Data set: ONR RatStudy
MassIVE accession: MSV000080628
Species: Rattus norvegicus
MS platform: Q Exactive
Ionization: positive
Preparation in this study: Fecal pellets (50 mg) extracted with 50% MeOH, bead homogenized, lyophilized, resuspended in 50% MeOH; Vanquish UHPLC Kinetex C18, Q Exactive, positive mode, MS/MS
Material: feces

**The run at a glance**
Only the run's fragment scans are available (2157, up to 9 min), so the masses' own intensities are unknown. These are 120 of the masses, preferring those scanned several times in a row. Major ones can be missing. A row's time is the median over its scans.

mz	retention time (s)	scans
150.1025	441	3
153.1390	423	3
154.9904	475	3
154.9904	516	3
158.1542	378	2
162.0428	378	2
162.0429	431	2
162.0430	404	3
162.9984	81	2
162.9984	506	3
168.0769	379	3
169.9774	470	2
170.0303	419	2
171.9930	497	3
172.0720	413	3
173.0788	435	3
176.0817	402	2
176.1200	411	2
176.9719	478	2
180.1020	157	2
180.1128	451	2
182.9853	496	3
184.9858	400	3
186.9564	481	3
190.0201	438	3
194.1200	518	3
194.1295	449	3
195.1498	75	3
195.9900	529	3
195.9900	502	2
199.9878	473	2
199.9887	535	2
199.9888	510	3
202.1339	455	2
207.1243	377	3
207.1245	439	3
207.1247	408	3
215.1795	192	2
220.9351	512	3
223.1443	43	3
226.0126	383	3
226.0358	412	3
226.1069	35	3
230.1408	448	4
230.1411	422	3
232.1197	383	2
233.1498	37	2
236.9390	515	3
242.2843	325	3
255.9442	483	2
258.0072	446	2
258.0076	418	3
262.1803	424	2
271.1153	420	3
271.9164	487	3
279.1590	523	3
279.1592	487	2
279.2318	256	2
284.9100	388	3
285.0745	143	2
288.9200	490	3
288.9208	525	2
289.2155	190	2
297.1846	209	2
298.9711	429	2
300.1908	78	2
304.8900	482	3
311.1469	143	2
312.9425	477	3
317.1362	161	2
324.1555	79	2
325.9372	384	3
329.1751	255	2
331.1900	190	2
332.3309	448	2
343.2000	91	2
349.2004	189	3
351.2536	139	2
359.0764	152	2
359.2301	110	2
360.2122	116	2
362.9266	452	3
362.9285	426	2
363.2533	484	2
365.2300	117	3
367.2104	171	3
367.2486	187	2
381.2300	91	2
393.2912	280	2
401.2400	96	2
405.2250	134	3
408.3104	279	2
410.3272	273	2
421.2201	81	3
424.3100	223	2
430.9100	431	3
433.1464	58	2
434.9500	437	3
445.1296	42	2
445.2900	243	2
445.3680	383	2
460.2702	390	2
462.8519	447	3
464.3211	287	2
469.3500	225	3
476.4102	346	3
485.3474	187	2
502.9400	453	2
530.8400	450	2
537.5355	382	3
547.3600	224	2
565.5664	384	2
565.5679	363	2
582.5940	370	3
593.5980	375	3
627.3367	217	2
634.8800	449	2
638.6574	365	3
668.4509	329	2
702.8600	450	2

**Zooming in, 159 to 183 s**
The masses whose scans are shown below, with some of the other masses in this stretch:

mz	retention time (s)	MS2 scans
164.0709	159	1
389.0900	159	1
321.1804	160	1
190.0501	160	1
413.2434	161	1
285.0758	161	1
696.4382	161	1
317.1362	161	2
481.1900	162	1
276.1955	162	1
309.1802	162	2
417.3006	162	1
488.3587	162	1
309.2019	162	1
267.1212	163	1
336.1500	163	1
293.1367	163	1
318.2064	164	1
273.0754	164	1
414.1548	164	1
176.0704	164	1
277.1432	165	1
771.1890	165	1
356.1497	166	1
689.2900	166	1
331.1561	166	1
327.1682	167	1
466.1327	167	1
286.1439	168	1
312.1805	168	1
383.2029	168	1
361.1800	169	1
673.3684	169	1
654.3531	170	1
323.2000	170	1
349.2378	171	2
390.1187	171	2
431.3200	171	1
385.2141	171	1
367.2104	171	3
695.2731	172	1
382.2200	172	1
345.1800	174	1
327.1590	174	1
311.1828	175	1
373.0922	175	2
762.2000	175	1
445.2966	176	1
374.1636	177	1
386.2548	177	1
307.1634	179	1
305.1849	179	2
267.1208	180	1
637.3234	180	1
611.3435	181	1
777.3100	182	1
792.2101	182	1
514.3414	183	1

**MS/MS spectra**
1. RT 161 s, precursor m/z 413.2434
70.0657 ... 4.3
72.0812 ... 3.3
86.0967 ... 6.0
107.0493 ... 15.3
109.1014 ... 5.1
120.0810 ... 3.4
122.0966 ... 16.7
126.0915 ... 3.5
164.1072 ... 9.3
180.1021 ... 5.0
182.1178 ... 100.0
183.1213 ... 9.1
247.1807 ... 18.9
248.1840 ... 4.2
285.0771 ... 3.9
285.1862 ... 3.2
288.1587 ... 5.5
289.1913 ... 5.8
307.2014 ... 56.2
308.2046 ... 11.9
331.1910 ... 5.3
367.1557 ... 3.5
Best ion formula, uncertain: C24H33N2O4+. Estimated probability 0.79.
Peaks: 70.0657 = C4H8N+; 86.0967 = C5H12N+; 107.0493 = C7H7O+; 109.1014 = C8H13+; 122.0966 = C8H12N+; 164.1072 = C10H14NO+; 180.1021 = C10H14NO2+; 182.1178 = C10H16NO2+; 247.1807 = C15H23N2O+ (C9H10O3 lost); 288.1587 = C17H22NO3+ (C7H11NO lost); 289.1913 = C17H25N2O2+ (C7H8O2 lost); 307.2014 = C17H27N2O3+ (C7H6O lost); 331.1910 = C20H27O4+ (C4H6N2 lost)

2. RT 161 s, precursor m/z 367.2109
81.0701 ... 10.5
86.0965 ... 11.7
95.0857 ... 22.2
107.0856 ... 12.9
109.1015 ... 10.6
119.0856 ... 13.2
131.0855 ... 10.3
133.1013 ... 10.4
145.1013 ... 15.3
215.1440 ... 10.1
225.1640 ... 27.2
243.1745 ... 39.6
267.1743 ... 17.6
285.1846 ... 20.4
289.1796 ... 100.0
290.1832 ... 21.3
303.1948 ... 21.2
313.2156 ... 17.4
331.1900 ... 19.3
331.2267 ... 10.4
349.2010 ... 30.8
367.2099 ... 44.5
The ion is best explained as C20H31O6+.
Peaks: 81.0701 = C6H9+; 95.0857 = C7H11+; 107.0856 = C8H11+; 109.1015 = C8H13+; 119.0856 = C9H11+; 131.0855 = C10H11+; 133.1013 = C10H13+; 145.1013 = C11H13+; 215.1440 = C15H19O+ (C5H12O5 lost); 225.1640 = C17H21+; 243.1745 = C17H23O+ (C3H8O5 lost); 267.1743 = C19H23O+; 285.1846 = C19H25O2+; 289.1796 = C18H25O3+ (C2H6O3 lost); 303.1948 = C19H27O3+ (CH2O2 + H2O lost); 331.1900 = C20H27O4+ (2 H2O lost); 349.2010 = C20H29O5+ (H2O lost); 367.2099 = precursor

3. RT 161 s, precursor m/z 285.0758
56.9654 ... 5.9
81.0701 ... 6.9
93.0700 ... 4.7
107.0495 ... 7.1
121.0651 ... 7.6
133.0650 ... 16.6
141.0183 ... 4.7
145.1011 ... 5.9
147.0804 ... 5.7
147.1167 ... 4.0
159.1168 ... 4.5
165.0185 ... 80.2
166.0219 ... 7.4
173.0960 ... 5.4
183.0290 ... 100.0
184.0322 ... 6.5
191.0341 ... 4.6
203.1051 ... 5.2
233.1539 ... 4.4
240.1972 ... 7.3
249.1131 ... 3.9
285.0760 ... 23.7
Ion formula C16H13O5+; adduct and structure open. Estimated probability 1.00.
Peaks: 107.0495 = C7H7O+ (C9H6O4 lost); 121.0651 = C8H9O+ (C8H4O4 lost); 133.0650 = C9H9O+ (C7H4O4 lost); 141.0183 = C6H5O4+ (C10H8O lost); 165.0185 = C8H5O4+ (C8H8O lost); 183.0290 = C8H7O5+ (C8H6 lost); 191.0341 = C10H7O4+ (C6H6O lost); 285.0760 = precursor

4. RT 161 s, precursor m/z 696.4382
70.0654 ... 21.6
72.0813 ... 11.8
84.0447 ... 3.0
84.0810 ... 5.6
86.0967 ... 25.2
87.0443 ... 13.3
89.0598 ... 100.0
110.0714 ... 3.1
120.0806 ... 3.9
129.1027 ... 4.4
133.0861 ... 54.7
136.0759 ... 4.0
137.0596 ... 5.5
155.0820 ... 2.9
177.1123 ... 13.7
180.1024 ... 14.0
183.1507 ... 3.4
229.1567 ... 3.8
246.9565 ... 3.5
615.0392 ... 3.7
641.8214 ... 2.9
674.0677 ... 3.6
Best ion formula, uncertain: C30H66NO16+. Estimated probability 0.67.
Peaks: 87.0443 = C4H7O2+; 89.0598 = C4H9O2+; 133.0861 = C6H13O3+; 137.0596 = C8H9O2+; 177.1123 = C8H17O4+; 180.1024 = C10H14NO2+

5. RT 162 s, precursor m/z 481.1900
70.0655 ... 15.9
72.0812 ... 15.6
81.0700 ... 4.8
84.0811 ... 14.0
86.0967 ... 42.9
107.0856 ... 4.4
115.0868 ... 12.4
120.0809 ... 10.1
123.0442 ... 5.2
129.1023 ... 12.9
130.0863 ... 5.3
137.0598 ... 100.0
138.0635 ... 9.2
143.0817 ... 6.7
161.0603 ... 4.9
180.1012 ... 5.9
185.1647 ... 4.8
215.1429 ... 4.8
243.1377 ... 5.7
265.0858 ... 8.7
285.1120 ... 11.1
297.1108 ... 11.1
By mass alone: 143.0817 C6H11N2O2+, 120.0809 C8H10N+, 115.0868 C5H11N2O+, 86.0967 C5H12N+, 84.0811 C5H10N+, 72.0812 C4H10N+, 70.0655 C4H8N+. Commonly read as 86.0967 (leucine or isoleucine immonium), 70.0655 (proline immonium), though other structures fit.

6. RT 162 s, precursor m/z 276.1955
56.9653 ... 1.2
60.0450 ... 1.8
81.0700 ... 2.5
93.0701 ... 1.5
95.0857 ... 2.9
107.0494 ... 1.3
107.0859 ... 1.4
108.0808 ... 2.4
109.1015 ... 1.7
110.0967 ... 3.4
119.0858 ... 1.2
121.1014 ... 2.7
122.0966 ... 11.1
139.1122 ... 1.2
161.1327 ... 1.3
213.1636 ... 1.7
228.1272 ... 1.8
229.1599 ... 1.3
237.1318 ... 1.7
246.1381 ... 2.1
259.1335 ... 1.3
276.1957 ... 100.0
Ion C17H26NO2+, likely [M+H]+ of C17H25NO2; structure open. Estimated probability 0.79.
Peaks: 60.0450 = C2H6NO+; 81.0700 = C6H9+ (C11H17NO2 lost); 93.0701 = C7H9+ (C10H17NO2 lost); 95.0857 = C7H11+ (C10H15NO2 lost); 107.0494 = C7H7O+ (C10H19NO lost); 107.0859 = C8H11+ (C9H15NO2 lost); 108.0808 = C7H10N+ (C10H16O2 lost); 109.1015 = C8H13+ (C9H13NO2 lost); 110.0967 = C7H12N+ (C10H14O2 lost); 119.0858 = C9H11+ (C8H15NO2 lost); 121.1014 = C9H13+ (C8H13NO2 lost); 122.0966 = C8H12N+ (C9H14O2 lost); 139.1122 = C9H15O+ (C8H11NO lost); 161.1327 = C12H17+ (C5H9NO2 lost); 213.1636 = C16H21+ (CH5NO2 lost); 229.1599 = C16H21O+ (CH5NO lost); 276.1957 = precursor
Chance of each structure for C17H25NO2 [M+H]+: Magellanine, CC1=CC(=O)C23CC4CN(C)CCC4C2C(O)CC3C1, p=0.07; Lycoflexine, CC1CC(=O)C23CCCN4CCCC2(C4)C(=O)CC3C1, p=0.03; something else, p=0.90

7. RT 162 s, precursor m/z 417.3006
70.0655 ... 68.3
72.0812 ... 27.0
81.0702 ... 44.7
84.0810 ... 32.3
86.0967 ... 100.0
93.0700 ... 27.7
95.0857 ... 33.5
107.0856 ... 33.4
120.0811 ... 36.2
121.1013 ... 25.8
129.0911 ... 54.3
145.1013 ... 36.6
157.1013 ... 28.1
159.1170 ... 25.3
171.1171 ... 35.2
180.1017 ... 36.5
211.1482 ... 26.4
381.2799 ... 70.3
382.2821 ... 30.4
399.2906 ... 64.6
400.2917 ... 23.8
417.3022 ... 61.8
Losses from the precursor: H2O to 399.2906, 2 H2O to 381.2799. By mass alone: 171.1171 C13H15+, 159.1170 C12H15+, 157.1013 C12H13+, 145.1013 C11H13+, 121.1013 C9H13+, 120.0811 C8H10N+, 107.0856 C8H11+, 95.0857 C7H11+, 93.0700 C7H9+, 86.0967 C5H12N+, 84.0810 C5H10N+, 81.0702 C6H9+, 72.0812 C4H10N+, 70.0655 C4H8N+. Commonly read as 120.0811 (phenylalanine immonium), 86.0967 (leucine or isoleucine immonium), 84.0810 (lysine or pipecolate immonium), though other structures fit.

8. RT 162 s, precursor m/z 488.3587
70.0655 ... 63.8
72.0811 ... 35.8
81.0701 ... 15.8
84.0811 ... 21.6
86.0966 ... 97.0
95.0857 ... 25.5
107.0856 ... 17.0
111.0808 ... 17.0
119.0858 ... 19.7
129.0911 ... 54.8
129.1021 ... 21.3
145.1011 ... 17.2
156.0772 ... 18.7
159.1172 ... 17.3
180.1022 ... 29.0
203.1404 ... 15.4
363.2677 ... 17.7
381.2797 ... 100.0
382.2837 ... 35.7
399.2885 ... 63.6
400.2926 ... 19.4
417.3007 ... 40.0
Best ion formula, uncertain: C26H50NO7+. Estimated probability 0.78.
Peaks: 81.0701 = C6H9+; 95.0857 = C7H11+; 107.0856 = C8H11+; 111.0808 = C7H11O+; 119.0858 = C9H11+; 129.0911 = C7H13O2+; 145.1011 = C11H13+; 159.1172 = C12H15+; 180.1022 = C10H14NO2+; 399.2885 = C26H39O3+; 417.3007 = C26H41O4+

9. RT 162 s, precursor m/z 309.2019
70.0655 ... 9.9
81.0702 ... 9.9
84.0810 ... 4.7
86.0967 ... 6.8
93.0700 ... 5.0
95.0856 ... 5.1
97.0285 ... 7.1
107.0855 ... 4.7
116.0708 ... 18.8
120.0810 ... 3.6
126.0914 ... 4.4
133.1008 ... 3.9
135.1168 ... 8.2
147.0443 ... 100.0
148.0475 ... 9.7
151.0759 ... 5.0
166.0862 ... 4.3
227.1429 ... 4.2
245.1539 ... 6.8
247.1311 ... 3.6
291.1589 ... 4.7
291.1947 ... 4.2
By mass alone: 116.0708 C5H10NO2+, 95.0856 C7H11+, 86.0967 C5H12N+, 81.0702 C6H9+, 70.0655 C4H8N+.

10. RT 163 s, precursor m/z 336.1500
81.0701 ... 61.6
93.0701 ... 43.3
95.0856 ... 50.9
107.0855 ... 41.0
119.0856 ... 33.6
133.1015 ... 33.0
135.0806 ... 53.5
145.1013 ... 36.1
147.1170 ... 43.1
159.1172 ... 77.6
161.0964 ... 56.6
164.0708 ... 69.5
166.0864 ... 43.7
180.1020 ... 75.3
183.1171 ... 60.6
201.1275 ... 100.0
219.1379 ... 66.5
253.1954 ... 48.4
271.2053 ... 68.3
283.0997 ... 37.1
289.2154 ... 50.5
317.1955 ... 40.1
By mass alone: 145.1013 C11H13+, 133.1015 C10H13+, 119.0856 C9H11+, 107.0855 C8H11+, 95.0856 C7H11+, 93.0701 C7H9+, 81.0701 C6H9+.

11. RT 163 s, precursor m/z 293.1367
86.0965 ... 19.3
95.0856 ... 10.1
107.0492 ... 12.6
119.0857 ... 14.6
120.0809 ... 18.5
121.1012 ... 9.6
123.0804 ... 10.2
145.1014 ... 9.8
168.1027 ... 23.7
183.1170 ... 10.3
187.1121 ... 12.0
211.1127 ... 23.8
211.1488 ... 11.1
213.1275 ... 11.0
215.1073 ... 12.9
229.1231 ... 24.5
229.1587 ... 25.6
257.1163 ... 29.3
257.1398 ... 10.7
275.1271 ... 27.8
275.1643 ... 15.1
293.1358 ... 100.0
Losses from the precursor: H2O to 275.1271, 2 H2O to 257.1163. By mass alone: 145.1014 C11H13+, 121.1012 C9H13+, 120.0809 C8H10N+, 119.0857 C9H11+, 95.0856 C7H11+, 86.0965 C5H12N+. Commonly read as 120.0809 (phenylalanine immonium), 86.0965 (leucine or isoleucine immonium), though other structures fit.

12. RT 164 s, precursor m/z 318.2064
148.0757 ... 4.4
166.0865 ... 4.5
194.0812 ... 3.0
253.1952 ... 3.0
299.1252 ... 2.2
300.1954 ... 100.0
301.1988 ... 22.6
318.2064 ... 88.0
Ion formula C19H28NO3+; adduct and structure open. Estimated probability 1.00.
Peaks: 148.0757 = C9H10NO+ (C10H18O2 lost); 166.0865 = C9H12NO2+ (C10H16O lost); 300.1954 = C19H26NO2+ (H2O lost); 318.2064 = precursor

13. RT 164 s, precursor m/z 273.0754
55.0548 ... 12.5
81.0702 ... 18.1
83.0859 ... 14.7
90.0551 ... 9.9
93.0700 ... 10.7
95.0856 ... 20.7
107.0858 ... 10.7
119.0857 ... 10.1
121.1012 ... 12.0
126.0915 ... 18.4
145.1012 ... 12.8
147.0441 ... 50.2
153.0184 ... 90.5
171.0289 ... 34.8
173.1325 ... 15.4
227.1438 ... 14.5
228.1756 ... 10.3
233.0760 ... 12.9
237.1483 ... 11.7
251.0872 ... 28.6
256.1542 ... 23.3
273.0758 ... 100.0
Ion formula C15H13O5+; adduct and structure open.

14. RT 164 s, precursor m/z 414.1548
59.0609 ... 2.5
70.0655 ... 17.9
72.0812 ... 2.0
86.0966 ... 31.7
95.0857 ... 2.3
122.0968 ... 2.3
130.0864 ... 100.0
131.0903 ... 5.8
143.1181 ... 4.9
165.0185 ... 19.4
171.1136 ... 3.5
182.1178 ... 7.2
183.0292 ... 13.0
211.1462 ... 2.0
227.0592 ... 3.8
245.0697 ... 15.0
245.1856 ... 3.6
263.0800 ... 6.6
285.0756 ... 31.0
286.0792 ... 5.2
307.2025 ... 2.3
Best ion formula, uncertain: C22H24NO7+. Estimated probability 0.71.
Peaks: 70.0655 = C4H8N+; 86.0966 = C5H12N+; 130.0864 = C6H12NO2+; 165.0185 = C8H5O4+; 182.1178 = C10H16NO2+; 183.0292 = C8H7O5+; 245.0697 = C13H11NO4+•; 285.0756 = C16H13O5+ (C6H11NO2 lost)

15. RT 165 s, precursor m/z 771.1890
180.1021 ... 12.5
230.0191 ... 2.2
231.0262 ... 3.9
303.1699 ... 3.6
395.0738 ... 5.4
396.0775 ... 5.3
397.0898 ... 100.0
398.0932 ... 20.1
Ion formula C38H36NaO16+; adduct and structure open. Estimated probability 0.97.
Peaks: 395.0738 = C19H16NaO8+

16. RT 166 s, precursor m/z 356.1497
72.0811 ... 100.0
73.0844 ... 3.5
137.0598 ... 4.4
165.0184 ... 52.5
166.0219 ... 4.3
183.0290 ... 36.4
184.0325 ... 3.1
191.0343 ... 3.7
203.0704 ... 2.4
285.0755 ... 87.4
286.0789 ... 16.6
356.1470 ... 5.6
Ion C20H22NO5+, likely [M+H]+ of C20H21NO5; structure open. Estimated probability 0.94.
Peaks: 72.0811 = C4H10N+; 137.0598 = C8H9O2+; 165.0184 = C8H5O4+ (C12H17NO lost); 183.0290 = C8H7O5+ (C12H15N lost); 285.0755 = C16H13O5+ (C4H9N lost); 356.1470 = precursor

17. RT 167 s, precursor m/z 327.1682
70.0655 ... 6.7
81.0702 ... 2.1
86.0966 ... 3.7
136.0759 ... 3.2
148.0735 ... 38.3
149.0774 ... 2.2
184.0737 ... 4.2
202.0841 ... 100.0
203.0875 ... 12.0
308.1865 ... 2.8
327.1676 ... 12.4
Ion formula C17H24N2NaO3+; adduct and structure open. Another ion of the same compound would help confirm this. Estimated probability 0.93.
Peaks: 70.0655 = C4H8N+; 148.0735 = C7H11NNaO+ (C10H13NO2 lost); 202.0841 = C10H13NNaO2+ (C7H11NO lost); 327.1676 = precursor

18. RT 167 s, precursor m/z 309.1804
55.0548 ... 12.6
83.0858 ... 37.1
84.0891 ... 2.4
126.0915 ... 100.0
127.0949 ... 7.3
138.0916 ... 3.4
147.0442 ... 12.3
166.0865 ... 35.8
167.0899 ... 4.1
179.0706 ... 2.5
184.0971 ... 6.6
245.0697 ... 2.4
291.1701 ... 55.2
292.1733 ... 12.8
C16H25N2O4+ fits the precursor's mass; [M+H]+ of C16H24N2O4. Structure not assigned.
Peaks: 55.0548 = C4H7+; 83.0858 = C6H11+; 126.0915 = C7H12NO+ (C9H13NO3 lost); 147.0442 = C9H7O2+ (C7H18N2O2 lost); 166.0865 = C9H12NO2+ (C7H13NO2 lost); 184.0971 = C9H14NO3+ (C7H11NO lost); 291.1701 = C16H23N2O3+ (H2O lost)

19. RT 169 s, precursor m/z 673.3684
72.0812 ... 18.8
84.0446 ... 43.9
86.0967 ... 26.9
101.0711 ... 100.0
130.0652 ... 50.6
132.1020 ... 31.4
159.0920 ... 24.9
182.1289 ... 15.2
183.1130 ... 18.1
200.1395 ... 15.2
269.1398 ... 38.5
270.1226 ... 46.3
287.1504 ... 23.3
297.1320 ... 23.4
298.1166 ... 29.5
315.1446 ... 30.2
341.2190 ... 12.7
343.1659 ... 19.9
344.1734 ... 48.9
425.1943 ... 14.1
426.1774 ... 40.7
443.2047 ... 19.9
Ion C32H49N8O8+, likely [M+H]+ of C32H48N8O8; structure open. Estimated probability 0.96. Class: Polypeptides.
Peaks: 72.0812 = C4H10N+; 84.0446 = C4H6NO+; 86.0967 = C5H12N+; 101.0711 = C4H9N2O+; 130.0652 = C9H8N+; 132.1020 = C6H14NO2+; 159.0920 = C10H11N2+; 182.1289 = C9H16N3O+; 183.1130 = C9H15N2O2+; 200.1395 = C9H18N3O2+; 426.1774 = C21H24N5O5+

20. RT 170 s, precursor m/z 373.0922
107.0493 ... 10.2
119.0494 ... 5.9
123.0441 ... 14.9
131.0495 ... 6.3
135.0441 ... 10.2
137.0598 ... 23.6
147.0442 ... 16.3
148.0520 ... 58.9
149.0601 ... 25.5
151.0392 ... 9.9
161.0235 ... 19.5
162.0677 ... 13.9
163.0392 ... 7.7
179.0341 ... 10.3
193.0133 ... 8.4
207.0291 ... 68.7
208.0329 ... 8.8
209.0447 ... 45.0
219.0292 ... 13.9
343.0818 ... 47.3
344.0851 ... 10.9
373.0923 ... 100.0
Ion formula C19H17O8+; adduct and structure open. Estimated probability 1.00.
Peaks: 107.0493 = C7H7O+; 119.0494 = C8H7O+; 123.0441 = C7H7O2+; 131.0495 = C9H7O+; 135.0441 = C8H7O2+; 137.0598 = C8H9O2+; 147.0442 = C9H7O2+; 148.0520 = C9H8O2+•; 149.0601 = C9H9O2+; 151.0392 = C8H7O3+; 161.0235 = C9H5O3+; 162.0677 = C10H10O2+•; 163.0392 = C9H7O3+; 179.0341 = C9H7O4+ (C10H10O4 lost); 193.0133 = C9H5O5+ (C10H12O3 lost); 207.0291 = C10H7O5+ (C9H10O3 lost); 209.0447 = C10H9O5+ (C9H8O3 lost); 219.0292 = C11H7O5+ (C8H10O3 lost); 343.0818 = C18H15O7+ (CH2O lost); 373.0923 = precursor

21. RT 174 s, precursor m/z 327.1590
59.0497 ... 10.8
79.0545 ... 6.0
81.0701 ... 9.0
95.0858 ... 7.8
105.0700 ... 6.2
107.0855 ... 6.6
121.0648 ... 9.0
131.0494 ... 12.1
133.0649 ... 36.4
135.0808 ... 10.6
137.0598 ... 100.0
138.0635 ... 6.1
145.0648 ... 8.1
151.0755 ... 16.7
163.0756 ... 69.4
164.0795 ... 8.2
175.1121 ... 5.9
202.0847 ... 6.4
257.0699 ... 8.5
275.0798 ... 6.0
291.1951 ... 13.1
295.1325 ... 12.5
Ion formula C20H23O4+; adduct and structure open. Estimated probability 1.00.
Peaks: 59.0497 = C3H7O+; 79.0545 = C6H7+; 81.0701 = C6H9+; 95.0858 = C7H11+; 105.0700 = C8H9+; 107.0855 = C8H11+; 121.0648 = C8H9O+; 131.0494 = C9H7O+ (C11H16O3 lost); 133.0649 = C9H9O+ (C11H14O3 lost); 135.0808 = C9H11O+ (C11H12O3 lost); 137.0598 = C8H9O2+ (C12H14O2 lost); 145.0648 = C10H9O+ (C10H14O3 lost); 151.0755 = C9H11O2+ (C11H12O2 lost); 163.0756 = C10H11O2+ (C10H12O2 lost); 175.1121 = C12H15O+ (C8H8O3 lost); 295.1325 = C19H19O3+ (CH4O lost)

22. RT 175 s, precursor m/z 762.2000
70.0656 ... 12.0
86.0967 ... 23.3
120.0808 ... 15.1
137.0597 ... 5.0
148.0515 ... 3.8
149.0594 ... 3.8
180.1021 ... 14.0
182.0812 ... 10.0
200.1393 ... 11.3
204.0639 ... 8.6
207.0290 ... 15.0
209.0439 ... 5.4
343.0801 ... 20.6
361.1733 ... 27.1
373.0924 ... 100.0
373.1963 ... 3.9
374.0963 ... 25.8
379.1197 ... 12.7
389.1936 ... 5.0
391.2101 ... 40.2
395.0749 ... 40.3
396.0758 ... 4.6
By mass alone: 120.0808 C8H10N+, 86.0967 C5H12N+, 70.0656 C4H8N+. Commonly read as 120.0808 (phenylalanine immonium), 86.0967 (leucine or isoleucine immonium), though other structures fit.

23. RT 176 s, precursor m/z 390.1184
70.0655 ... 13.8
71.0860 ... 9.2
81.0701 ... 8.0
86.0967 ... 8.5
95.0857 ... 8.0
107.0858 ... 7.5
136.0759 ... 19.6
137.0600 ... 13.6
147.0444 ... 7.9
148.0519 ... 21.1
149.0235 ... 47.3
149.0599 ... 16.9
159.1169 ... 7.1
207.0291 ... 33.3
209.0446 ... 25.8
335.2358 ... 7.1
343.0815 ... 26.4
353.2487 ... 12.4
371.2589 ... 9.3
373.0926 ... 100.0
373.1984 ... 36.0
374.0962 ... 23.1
Ion C19H20NO8+, likely [M+NH4]+ of C19H16O8; structure open. Estimated probability 0.98.
Peaks: 71.0860 = C5H11+; 81.0701 = C6H9+; 95.0857 = C7H11+; 107.0858 = C8H11+; 137.0600 = C8H9O2+; 147.0444 = C9H7O2+; 148.0519 = C9H8O2+•; 149.0235 = C8H5O3+; 149.0599 = C9H9O2+; 159.1169 = C12H15+; 207.0291 = C10H7O5+ (C9H13NO3 lost); 209.0446 = C10H9O5+ (C9H11NO3 lost); 343.0815 = C18H15O7+ (CH5NO lost); 373.0926 = C19H17O8+ (NH3 lost)
Chance of each structure for C19H16O8 [M+NH4]+: COc1c2c(cc3ccc(=O)oc13)OC(c1ccc(O)c(O)c1)C(CO)O2, p=0.15; COc1cc2ccc(=O)oc2c2c1OC(c1ccc(O)c(O)c1)C(CO)O2 (in silico), p=0.06; COc1cc2ccc(=O)oc2c2c1OC(CO)C(c1ccc(O)c(O)c1)O2 (in silico), p=0.06; something else, p=0.73

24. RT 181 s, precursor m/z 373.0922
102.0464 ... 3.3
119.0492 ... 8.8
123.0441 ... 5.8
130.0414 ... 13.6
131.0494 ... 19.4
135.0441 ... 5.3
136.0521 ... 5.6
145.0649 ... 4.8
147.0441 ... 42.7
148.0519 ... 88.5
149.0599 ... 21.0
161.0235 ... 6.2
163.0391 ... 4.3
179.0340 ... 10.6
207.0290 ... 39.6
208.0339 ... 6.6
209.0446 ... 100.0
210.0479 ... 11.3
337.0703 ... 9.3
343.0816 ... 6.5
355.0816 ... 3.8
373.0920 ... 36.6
Comes out with scan 23, and the two masses fit one molecule, C19H16O8, as [M+NH4]+ there and [M+H]+ here. So this ion is probably C19H17O8+.
Peaks: 119.0492 = C8H7O+; 123.0441 = C7H7O2+; 130.0414 = C9H6O+•; 131.0494 = C9H7O+; 135.0441 = C8H7O2+; 145.0649 = C10H9O+; 147.0441 = C9H7O2+; 148.0519 = C9H8O2+•; 149.0599 = C9H9O2+; 161.0235 = C9H5O3+; 163.0391 = C9H7O3+; 179.0340 = C9H7O4+ (C10H10O4 lost); 207.0290 = C10H7O5+ (C9H10O3 lost); 209.0446 = C10H9O5+ (C9H8O3 lost); 337.0703 = C19H13O6+ (2 H2O lost); 343.0816 = C18H15O7+ (CH2O lost); 355.0816 = C19H15O7+ (H2O lost); 373.0920 = precursor

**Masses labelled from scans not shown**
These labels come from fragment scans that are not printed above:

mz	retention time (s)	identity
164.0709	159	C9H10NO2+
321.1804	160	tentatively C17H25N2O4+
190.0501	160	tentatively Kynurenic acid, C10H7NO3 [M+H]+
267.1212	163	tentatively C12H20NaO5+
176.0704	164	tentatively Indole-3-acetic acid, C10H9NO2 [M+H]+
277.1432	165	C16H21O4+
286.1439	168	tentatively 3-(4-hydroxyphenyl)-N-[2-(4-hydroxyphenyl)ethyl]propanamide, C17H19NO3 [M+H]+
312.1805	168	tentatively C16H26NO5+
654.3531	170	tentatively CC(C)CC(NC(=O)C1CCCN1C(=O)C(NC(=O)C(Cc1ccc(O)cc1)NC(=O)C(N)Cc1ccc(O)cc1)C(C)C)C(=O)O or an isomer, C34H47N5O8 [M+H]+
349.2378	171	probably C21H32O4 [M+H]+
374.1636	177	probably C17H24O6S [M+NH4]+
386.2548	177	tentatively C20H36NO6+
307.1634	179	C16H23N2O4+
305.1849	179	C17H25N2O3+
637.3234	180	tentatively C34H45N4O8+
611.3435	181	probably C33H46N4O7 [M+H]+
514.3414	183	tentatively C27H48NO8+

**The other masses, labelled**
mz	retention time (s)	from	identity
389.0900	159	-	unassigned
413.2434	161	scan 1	tentatively C24H33N2O4+
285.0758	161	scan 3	C16H13O5+
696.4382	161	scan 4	tentatively C30H66NO16+, in a PEG-type series, so probably a contaminant
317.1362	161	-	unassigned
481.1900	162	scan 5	unassigned
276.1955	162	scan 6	probably C17H25NO2 [M+H]+
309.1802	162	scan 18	probably C16H24N2O4 [M+H]+
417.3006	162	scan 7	unassigned
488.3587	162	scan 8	tentatively C26H50NO7+
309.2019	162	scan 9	unassigned
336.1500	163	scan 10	unassigned
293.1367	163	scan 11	unassigned
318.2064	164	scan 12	C19H28NO3+
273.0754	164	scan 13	probably C15H13O5+
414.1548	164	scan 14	tentatively C22H24NO7+
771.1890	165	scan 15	C38H36NaO16+
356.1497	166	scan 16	probably C20H21NO5 [M+H]+
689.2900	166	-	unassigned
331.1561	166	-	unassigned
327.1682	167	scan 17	probably C17H24N2NaO3+
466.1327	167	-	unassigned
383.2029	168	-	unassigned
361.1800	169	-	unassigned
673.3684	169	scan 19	probably C32H48N8O8 [M+H]+
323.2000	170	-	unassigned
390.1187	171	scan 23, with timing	probably [M+NH4]+ of the molecule that gives 373.0922 (C19H16O8)
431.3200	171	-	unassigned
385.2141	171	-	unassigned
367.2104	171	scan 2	C20H31O6+
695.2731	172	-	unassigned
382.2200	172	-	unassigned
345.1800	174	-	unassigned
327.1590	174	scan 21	C20H23O4+
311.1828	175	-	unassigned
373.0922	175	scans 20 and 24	probably C19H16O8 [M+H]+
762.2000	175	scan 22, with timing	probably [2M+NH4]+ of the molecule that gives 373.0922 (C19H16O8)
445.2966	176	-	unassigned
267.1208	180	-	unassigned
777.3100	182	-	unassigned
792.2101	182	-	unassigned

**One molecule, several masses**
- At 175 s, 3 masses probably come from one molecule, C19H16O8: 373.0922 [M+H]+, 390.1187 [M+NH4]+ and 762.2000 [2M+NH4]+.